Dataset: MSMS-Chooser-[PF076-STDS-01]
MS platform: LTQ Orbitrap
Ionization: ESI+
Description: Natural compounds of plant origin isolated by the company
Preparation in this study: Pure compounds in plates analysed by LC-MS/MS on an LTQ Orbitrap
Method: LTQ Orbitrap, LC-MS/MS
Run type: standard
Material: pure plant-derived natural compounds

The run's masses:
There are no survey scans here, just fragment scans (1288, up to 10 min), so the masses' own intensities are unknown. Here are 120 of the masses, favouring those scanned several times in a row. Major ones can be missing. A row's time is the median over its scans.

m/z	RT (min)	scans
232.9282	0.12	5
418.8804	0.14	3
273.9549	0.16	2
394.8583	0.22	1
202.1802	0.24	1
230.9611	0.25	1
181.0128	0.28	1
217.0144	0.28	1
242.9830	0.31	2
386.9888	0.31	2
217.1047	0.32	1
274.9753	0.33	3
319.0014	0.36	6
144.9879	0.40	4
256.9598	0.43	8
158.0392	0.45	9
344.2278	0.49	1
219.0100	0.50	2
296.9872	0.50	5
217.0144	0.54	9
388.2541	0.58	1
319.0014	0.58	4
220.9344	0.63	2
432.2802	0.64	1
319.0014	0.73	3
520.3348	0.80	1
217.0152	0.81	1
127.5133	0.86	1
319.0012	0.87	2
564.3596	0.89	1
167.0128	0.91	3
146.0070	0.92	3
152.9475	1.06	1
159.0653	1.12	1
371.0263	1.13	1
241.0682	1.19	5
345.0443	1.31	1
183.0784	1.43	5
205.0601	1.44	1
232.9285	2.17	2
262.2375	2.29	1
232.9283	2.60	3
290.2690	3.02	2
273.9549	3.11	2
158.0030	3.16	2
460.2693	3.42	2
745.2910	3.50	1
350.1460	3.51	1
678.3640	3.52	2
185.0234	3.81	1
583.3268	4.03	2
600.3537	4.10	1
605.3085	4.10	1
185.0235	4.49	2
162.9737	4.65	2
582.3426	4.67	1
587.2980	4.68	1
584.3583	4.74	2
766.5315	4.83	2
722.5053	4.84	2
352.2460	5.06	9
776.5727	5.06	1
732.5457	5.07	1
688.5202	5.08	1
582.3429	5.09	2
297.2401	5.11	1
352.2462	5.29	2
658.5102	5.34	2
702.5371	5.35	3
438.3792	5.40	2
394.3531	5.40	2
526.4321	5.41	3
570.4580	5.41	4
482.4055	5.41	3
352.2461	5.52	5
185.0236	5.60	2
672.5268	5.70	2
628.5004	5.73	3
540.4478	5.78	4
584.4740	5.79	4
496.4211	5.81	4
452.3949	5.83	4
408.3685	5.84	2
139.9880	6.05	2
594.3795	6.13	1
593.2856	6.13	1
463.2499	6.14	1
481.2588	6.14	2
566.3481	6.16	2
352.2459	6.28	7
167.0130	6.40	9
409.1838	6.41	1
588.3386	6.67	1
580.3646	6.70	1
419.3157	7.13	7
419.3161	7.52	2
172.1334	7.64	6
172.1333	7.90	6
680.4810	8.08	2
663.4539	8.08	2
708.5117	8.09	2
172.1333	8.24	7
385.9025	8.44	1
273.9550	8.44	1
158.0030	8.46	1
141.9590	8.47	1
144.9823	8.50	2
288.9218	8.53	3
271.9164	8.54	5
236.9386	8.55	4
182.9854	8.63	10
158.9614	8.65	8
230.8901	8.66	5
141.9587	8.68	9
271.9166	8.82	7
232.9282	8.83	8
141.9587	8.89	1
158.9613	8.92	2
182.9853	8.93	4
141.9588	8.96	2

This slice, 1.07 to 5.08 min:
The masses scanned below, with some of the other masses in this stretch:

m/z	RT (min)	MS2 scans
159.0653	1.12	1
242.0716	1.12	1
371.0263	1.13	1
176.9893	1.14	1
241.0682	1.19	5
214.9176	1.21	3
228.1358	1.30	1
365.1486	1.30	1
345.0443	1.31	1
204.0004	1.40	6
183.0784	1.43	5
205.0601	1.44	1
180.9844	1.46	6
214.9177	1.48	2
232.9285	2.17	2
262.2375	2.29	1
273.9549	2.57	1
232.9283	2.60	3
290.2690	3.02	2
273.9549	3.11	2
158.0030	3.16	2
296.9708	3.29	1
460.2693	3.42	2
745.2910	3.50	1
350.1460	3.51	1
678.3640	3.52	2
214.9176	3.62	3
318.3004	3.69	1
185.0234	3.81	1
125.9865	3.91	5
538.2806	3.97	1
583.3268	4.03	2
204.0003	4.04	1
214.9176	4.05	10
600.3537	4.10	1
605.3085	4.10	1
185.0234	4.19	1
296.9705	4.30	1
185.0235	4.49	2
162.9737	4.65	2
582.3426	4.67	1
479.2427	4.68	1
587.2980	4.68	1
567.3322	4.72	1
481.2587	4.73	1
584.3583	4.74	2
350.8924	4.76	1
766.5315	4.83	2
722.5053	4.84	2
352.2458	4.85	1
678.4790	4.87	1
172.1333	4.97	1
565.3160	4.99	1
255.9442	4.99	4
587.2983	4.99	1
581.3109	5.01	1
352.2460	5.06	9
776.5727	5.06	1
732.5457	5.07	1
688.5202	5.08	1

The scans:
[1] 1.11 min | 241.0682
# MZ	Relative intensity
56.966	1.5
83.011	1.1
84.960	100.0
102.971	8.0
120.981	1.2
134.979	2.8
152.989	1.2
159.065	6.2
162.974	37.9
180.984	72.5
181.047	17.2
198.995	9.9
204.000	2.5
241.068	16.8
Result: Likely inorganic or metal-containing ion.

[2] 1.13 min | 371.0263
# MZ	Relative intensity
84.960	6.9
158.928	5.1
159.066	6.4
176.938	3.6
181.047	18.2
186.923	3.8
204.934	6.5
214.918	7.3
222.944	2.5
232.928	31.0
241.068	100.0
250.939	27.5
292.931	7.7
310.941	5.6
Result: Likely inorganic or metal-containing ion.

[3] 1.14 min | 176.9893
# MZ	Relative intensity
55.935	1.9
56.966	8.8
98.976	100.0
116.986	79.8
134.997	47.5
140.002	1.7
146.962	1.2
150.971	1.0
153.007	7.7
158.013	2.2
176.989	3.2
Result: Likely inorganic or metal-containing ion.

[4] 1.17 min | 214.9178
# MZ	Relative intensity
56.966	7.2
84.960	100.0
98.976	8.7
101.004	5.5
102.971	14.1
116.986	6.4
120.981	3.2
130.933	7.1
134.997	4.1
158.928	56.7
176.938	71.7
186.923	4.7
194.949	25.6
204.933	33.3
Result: Likely inorganic or metal-containing ion.

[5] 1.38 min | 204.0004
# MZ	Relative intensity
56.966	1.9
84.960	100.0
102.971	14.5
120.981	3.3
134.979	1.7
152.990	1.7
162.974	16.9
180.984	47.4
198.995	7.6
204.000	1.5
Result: Likely inorganic or metal-containing ion.

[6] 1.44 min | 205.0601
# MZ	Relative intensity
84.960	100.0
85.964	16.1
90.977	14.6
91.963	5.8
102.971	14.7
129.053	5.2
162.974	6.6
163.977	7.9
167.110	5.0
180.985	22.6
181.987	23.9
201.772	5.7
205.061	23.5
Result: Composition C6H15NaO4P+; not identified further. This ion alone may not settle the call. Some main peaks are unassigned, so the spectrum may be mixed.

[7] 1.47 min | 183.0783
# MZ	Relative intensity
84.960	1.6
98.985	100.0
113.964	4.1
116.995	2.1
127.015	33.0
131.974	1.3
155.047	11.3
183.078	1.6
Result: Best structure, with high confidence: Triethyl phosphate, CCOP(=O)(OCC)OCC (C6H15O4P, [M+H]+).
Peak formulas, by exact mass:
183.078 = precursor
155.047 = C4H12O4P+ (loss of C2H4)
127.015 = C2H8O4P+ (loss of C4H8)
98.985 = H4O4P+ (loss of C6H12)
Structure candidates for C6H15O4P [M+H]+, most likely first:
Triethyl phosphate, CCOP(=O)(OCC)OCC (0.98)
something else (0.02)

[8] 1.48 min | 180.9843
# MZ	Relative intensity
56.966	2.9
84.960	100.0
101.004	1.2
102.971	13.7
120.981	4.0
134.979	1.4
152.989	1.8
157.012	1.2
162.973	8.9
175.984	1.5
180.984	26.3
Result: Likely inorganic or metal-containing ion.

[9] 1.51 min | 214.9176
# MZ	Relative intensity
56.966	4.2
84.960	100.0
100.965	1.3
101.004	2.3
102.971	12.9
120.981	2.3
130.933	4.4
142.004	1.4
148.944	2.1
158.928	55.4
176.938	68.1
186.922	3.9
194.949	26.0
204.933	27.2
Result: Likely inorganic or metal-containing ion.

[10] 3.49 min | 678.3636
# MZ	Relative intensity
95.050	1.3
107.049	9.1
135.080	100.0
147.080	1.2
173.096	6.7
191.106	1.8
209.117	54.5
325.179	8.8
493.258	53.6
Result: [M+NH4]+ of C39H48O9; best candidate, uncertain: CC(C)(c1ccc(OCC(O)CO)cc1)c1ccc(OCC(O)COc2ccc(C(C)(C)c3ccc(OCC(O)CO)cc3)cc2)cc1. Class: Benzene and substituted derivatives.
Peak formulas, by exact mass:
493.258 = C30H37O6+ (loss of C9H15NO3)
325.179 = C21H25O3+
209.117 = C12H17O3+
173.096 = C12H13O+
135.080 = C9H11O+
107.049 = C7H7O+
Structure candidates for C39H48O9 [M+NH4]+, most likely first:
CC(C)(c1ccc(OCC(O)CO)cc1)c1ccc(OCC(O)COc2ccc(C(C)(C)c3ccc(OCC(O)CO)cc3)cc2)cc1 (0.56)
COC(O)COc1ccc(C(C)(C)c2ccc(OCC(O)COc3ccc(C(C)(C)c4ccc(OCC(O)OC)cc4)cc3)cc2)cc1 (0.09)
something else (0.35)

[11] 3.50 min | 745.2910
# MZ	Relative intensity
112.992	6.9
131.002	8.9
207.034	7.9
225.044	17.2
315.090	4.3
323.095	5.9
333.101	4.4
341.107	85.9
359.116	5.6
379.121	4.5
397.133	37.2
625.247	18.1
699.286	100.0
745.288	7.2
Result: Formula candidates: C38H51O11P2+, score 0.09. Losses from the precursor: CH2O2 to 699.286.

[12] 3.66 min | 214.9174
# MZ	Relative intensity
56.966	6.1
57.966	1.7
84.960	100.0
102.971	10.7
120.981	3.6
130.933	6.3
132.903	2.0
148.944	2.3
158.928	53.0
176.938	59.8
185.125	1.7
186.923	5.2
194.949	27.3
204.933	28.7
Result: Likely inorganic or metal-containing ion.

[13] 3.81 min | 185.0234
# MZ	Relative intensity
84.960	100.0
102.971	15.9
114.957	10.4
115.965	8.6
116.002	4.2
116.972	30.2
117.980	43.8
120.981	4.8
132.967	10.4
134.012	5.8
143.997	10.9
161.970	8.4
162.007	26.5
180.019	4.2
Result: Likely inorganic or metal-containing ion.

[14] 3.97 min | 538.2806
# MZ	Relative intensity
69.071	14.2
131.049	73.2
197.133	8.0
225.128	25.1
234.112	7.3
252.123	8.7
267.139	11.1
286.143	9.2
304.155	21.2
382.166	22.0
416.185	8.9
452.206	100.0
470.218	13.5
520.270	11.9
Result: Ion formula probably C31H40NO7+.
Peak formulas, by exact mass:
520.270 = C31H38NO6+ (loss of H2O)
470.218 = C26H32NO7+ (loss of C5H8)
452.206 = C26H30NO6+ (loss of C5H10O)
382.166 = C22H24NO5+ (loss of C9H16O2)
304.155 = C17H22NO4+
286.143 = C17H20NO3+
267.139 = C18H19O2+
252.123 = C13H18NO4+
234.112 = C13H16NO3+
225.128 = C16H17O+
197.133 = C15H17+
131.049 = C9H7O+
69.071 = C5H9+

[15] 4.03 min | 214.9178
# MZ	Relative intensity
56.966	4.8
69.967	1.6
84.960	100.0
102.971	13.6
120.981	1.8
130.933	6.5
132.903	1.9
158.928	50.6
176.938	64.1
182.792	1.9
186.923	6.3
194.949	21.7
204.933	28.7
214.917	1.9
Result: Likely inorganic or metal-containing ion.

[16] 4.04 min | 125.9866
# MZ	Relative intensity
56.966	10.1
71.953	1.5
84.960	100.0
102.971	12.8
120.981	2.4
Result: Likely calcium adduct ion: CaC3H4NO2+.

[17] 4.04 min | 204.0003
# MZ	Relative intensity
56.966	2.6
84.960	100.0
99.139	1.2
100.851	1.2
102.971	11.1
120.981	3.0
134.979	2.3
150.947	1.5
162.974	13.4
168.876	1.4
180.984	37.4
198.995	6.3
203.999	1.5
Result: Likely inorganic or metal-containing ion.

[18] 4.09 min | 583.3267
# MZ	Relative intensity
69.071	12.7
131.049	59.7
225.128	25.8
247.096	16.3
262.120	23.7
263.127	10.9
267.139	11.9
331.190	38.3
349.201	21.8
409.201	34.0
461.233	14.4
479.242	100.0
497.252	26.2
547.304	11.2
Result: Formula candidates: C32H48NaO8+, score 0.09. Losses from the precursor: 2 H2O to 547.304.

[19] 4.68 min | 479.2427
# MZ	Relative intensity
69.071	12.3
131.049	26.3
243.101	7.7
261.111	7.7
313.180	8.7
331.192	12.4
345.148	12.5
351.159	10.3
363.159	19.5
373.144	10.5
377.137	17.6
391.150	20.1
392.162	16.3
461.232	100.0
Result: Ion formula probably C29H35O6+.
Peak formulas, by exact mass:
461.232 = C29H33O5+ (loss of H2O)
392.162 = C24H24O5+•
363.159 = C23H23O4+ (loss of C6H12O2)
351.159 = C22H23O4+ (loss of C7H12O2)
345.148 = C23H21O3+ (loss of C6H14O3)
331.192 = C20H27O4+ (loss of C9H8O2)
313.180 = C20H25O3+ (loss of C9H10O3)
261.111 = C15H17O4+
243.101 = C15H15O3+
131.049 = C9H7O+
69.071 = C5H9+

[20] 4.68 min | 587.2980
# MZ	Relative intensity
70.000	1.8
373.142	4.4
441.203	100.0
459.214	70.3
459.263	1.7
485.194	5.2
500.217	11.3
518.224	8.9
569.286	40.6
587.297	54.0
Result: Formula candidates: C31H43N2O9+, score 0.60; C29H44N2NaO9+, score 0.10. If right, neutral C31H42N2O9, [M+H]+. If C31H43N2O9+: fragments: 569.286 C31H41N2O8+, 485.194 C25H29N2O8+, 459.214 C24H31N2O7+, 441.203 C24H29N2O6+, 373.142 C19H21N2O6+.

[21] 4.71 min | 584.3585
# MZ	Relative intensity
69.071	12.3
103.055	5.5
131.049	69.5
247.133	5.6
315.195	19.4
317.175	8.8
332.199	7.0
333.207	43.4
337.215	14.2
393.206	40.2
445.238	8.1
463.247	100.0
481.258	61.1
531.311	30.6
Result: Not annotated.

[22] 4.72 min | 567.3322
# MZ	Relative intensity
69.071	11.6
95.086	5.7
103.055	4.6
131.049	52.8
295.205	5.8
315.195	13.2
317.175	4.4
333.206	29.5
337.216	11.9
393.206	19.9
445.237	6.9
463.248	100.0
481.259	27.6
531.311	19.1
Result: Ion formula probably C34H47O7+.
Peak formulas, by exact mass:
531.311 = C34H43O5+ (loss of 2 H2O)
481.259 = C29H37O6+ (loss of C5H10O)
463.248 = C29H35O5+ (loss of C5H12O2)
393.206 = C25H29O4+ (loss of C9H18O3)
337.216 = C23H29O2+
333.206 = C20H29O4+
317.175 = C19H25O4+
315.195 = C20H27O3+
295.205 = C21H27O+
131.049 = C9H7O+
103.055 = C8H7+
95.086 = C7H11+
69.071 = C5H9+
Structure candidates for C34H46O7 [M+H]+, most likely first:
25-Cinnamoyl-vulgaroside, CC1(C)CCCC2(C)C1CCC1(C)C(CC(O)C3=CC(=O)OC3OC(=O)C=Cc3ccccc3)C(O)(CO)CCC21 (0.14)
something else (0.86)

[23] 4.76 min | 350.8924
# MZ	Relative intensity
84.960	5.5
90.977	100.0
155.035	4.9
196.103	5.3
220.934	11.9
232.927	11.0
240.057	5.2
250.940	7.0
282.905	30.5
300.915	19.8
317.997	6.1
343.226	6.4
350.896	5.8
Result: Likely inorganic or metal-containing ion.

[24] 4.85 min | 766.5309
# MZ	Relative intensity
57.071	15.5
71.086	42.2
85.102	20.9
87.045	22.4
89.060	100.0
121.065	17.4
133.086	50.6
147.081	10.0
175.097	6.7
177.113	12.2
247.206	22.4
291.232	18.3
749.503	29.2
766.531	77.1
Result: Tentatively CCCCCCCCCc1ccc(OCCOCCOCCOCCOCCOCCOCCOCCOCCOCCOCCOCCO)cc1 or a related isomer (C39H72O13, [M+NH4]+). Class: Phenol ethers.
Peak formulas, by exact mass:
766.531 = precursor
749.503 = C39H73O13+ (loss of NH3)
291.232 = C19H31O2+
247.206 = C17H27O+
177.113 = C8H17O4+
175.097 = C8H15O4+
147.081 = C10H11O+
133.086 = C6H13O3+
121.065 = C8H9O+
89.060 = C4H9O2+
87.045 = C4H7O2+
85.102 = C6H13+
71.086 = C5H11+
57.071 = C4H9+
Structure candidates for C39H72O13 [M+NH4]+, most likely first:
CCCCCCCCCc1ccc(OCCOCCOCCOCCOCCOCCOCCOCCOCCOCCOCCOCCO)cc1 (0.34)
CCCCCCC(C)(C)c1ccc(OCCOCCOCCOCCOCCOCCOCCOCCOCCOCCOCCOCCO)cc1 (0.10)
CCC(C)CCC(CC)c1ccc(OCCOCCOCCOCCOCCOCCOCCOCCOCCOCCOCCOCCO)cc1 (0.06)
CCCCC(CCCC)c1ccc(OCCOCCOCCOCCOCCOCCOCCOCCOCCOCCOCCOCCO)cc1 (0.03)
something else (0.47)

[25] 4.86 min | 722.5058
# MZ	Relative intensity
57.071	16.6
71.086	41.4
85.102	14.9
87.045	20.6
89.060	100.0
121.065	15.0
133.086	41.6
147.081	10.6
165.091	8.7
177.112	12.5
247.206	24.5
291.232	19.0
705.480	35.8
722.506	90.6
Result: Tentatively CCCCCCCCCc1ccc(OCCOCCOCCOCCOCCOCCOCCOCCOCCOCCOCCO)cc1 or a related isomer (C37H68O12, [M+NH4]+). Class: Phenol ethers.
Peak formulas, by exact mass:
722.506 = precursor
705.480 = C37H69O12+ (loss of NH3)
291.232 = C19H31O2+
247.206 = C17H27O+
177.112 = C8H17O4+
165.091 = C10H13O2+
147.081 = C10H11O+
133.086 = C6H13O3+
121.065 = C8H9O+
89.060 = C4H9O2+
87.045 = C4H7O2+
85.102 = C6H13+
71.086 = C5H11+
57.071 = C4H9+
Structure candidates for C37H68O12 [M+NH4]+, most likely first:
CCCCCCCCCc1ccc(OCCOCCOCCOCCOCCOCCOCCOCCOCCOCCOCCO)cc1 (0.37)
CCCCCCC(C)(C)c1ccc(OCCOCCOCCOCCOCCOCCOCCOCCOCCOCCOCCO)cc1 (0.11)
CCC(C)CCC(CC)c1ccc(OCCOCCOCCOCCOCCOCCOCCOCCOCCOCCOCCO)cc1 (0.06)
something else (0.46)

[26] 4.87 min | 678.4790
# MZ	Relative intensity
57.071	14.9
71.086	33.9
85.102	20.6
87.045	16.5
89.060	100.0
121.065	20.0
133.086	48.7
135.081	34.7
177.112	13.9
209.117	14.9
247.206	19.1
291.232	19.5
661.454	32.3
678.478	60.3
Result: Ion C35H68NO11+, likely [M+NH4]+ of C35H64O11; structure open. Class: Phenol ethers.
Peak formulas, by exact mass:
678.478 = precursor
661.454 = C35H65O11+ (loss of NH3)
291.232 = C19H31O2+
247.206 = C17H27O+
209.117 = C12H17O3+
177.112 = C8H17O4+
135.081 = C9H11O+
133.086 = C6H13O3+
121.065 = C8H9O+
89.060 = C4H9O2+
87.045 = C4H7O2+
85.102 = C6H13+
71.086 = C5H11+
57.071 = C4H9+
Structure candidates for C35H64O11 [M+NH4]+, most likely first:
CCCCCCCCCc1ccc(OCCOCCOCCOCCOCCOCCOCCOCCOCCOCCO)cc1 (0.29)
CCCCCCC(C)(C)c1ccc(OCCOCCOCCOCCOCCOCCOCCOCCOCCOCCO)cc1 (0.14)
CC(C)C(C)CC(C)(C)c1ccc(OCCOCCOCCOCCOCCOCCOCCOCCOCCOCCO)cc1 (0.06)
CC(C)CCCCCCc1ccc(OCCOCCOCCOCCOCCOCCOCCOCCOCCOCCO)cc1 (0.03)
something else (0.48)

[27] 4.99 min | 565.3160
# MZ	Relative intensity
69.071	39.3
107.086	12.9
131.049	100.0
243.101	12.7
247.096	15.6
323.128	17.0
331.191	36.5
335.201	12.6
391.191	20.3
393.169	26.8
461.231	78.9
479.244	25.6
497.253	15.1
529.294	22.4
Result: Ion formula probably C34H45O7+.
Peak formulas, by exact mass:
529.294 = C34H41O5+ (loss of 2 H2O)
497.253 = C29H37O7+ (loss of C5H8)
479.244 = C29H35O6+ (loss of C5H10O)
461.231 = C29H33O5+ (loss of C5H12O2)
393.169 = C24H25O5+ (loss of C10H20O2)
391.191 = C25H27O4+ (loss of C9H18O3)
335.201 = C23H27O2+
331.191 = C20H27O4+
323.128 = C20H19O4+
247.096 = C14H15O4+
243.101 = C15H15O3+
131.049 = C9H7O+
107.086 = C8H11+
69.071 = C5H9+

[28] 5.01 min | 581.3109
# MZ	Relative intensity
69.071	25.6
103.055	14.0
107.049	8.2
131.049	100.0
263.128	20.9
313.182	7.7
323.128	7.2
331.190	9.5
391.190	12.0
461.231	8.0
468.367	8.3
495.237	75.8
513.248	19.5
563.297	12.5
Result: Formula candidates: C32H46NaO8+, score 0.30; C29H45N2O10+, score 0.09. Losses from the precursor: C5H8 to 513.248.

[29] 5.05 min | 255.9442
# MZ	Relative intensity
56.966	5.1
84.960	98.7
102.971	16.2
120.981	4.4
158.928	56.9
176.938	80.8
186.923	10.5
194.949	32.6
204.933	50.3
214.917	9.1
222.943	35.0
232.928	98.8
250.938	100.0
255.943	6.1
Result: Likely inorganic or metal-containing ion.

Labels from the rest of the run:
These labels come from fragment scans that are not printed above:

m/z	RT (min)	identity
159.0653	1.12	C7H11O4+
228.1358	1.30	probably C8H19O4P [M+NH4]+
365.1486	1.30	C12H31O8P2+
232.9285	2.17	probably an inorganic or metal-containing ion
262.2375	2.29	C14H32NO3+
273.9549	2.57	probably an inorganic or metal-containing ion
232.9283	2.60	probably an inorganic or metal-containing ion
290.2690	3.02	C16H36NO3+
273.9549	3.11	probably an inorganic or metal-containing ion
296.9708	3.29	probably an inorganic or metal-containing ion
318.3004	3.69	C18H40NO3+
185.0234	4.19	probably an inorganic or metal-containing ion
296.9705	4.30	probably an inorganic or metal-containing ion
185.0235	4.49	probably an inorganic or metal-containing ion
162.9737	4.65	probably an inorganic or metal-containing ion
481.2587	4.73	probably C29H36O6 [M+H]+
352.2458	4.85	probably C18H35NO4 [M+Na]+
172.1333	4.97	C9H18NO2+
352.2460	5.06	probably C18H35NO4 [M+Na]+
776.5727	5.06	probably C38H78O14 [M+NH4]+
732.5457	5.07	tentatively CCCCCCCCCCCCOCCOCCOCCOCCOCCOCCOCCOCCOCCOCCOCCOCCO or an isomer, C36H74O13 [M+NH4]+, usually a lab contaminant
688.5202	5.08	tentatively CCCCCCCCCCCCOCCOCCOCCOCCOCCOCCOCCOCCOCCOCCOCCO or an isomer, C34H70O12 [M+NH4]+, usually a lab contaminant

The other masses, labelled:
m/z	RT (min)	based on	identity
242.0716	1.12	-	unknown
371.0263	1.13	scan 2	probably an inorganic or metal-containing ion
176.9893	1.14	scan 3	probably an inorganic or metal-containing ion
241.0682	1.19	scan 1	probably an inorganic or metal-containing ion
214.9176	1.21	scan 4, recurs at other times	probably an inorganic or metal-containing ion (perhaps background, or a peak's tail)
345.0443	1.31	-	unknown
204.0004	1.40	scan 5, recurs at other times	probably an inorganic or metal-containing ion (perhaps background, or a peak's tail)
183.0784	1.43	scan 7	Triethyl phosphate, C6H15O4P [M+H]+, usually a lab contaminant
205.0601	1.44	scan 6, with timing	probably [M+Na]+ of the molecule that gives 183.0784 (Triethyl phosphate), usually a lab contaminant
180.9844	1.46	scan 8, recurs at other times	probably an inorganic or metal-containing ion (perhaps background, or a peak's tail)
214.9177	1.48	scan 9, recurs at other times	probably an inorganic or metal-containing ion (perhaps background, or a peak's tail)
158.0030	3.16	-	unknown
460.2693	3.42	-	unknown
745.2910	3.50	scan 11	unknown
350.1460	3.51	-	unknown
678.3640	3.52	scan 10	tentatively CC(C)(c1ccc(OCC(O)CO)cc1)c1ccc(OCC(O)COc2ccc(C(C)(C)c3ccc(OCC(O)CO)cc3)cc2)cc1, C39H48O9 [M+NH4]+, usually a lab contaminant
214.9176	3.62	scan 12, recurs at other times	probably an inorganic or metal-containing ion (perhaps background, or a peak's tail)
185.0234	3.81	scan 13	probably an inorganic or metal-containing ion
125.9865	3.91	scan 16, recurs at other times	probably a calcium adduct ion (perhaps background, or a peak's tail)
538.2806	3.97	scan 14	tentatively C31H40NO7+
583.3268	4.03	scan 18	unknown
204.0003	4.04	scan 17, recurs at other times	probably an inorganic or metal-containing ion (perhaps background, or a peak's tail)
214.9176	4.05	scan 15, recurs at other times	probably an inorganic or metal-containing ion (perhaps background, or a peak's tail)
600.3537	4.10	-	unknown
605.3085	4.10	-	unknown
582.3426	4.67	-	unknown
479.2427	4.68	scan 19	tentatively C29H35O6+
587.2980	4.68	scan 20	unknown
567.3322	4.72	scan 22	tentatively C34H47O7+
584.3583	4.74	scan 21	unknown
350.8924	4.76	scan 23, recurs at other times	probably an inorganic or metal-containing ion (perhaps background, or a peak's tail)
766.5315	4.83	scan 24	tentatively CCCCCCCCCc1ccc(OCCOCCOCCOCCOCCOCCOCCOCCOCCOCCOCCOCCO)cc1 or an isomer, C39H72O13 [M+NH4]+, usually a lab contaminant
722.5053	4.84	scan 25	tentatively CCCCCCCCCc1ccc(OCCOCCOCCOCCOCCOCCOCCOCCOCCOCCOCCO)cc1 or an isomer, C37H68O12 [M+NH4]+, usually a lab contaminant
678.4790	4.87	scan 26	probably C35H64O11 [M+NH4]+
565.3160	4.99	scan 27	tentatively C34H45O7+
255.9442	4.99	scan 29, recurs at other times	probably an inorganic or metal-containing ion (perhaps background, or a peak's tail)
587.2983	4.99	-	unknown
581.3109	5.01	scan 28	unknown

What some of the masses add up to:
- At 1.43 min, 2 masses probably come from one molecule, Triethyl phosphate (C6H15O4P), usually a lab contaminant: 183.0784 [M+H]+ and 205.0601 [M+Na]+.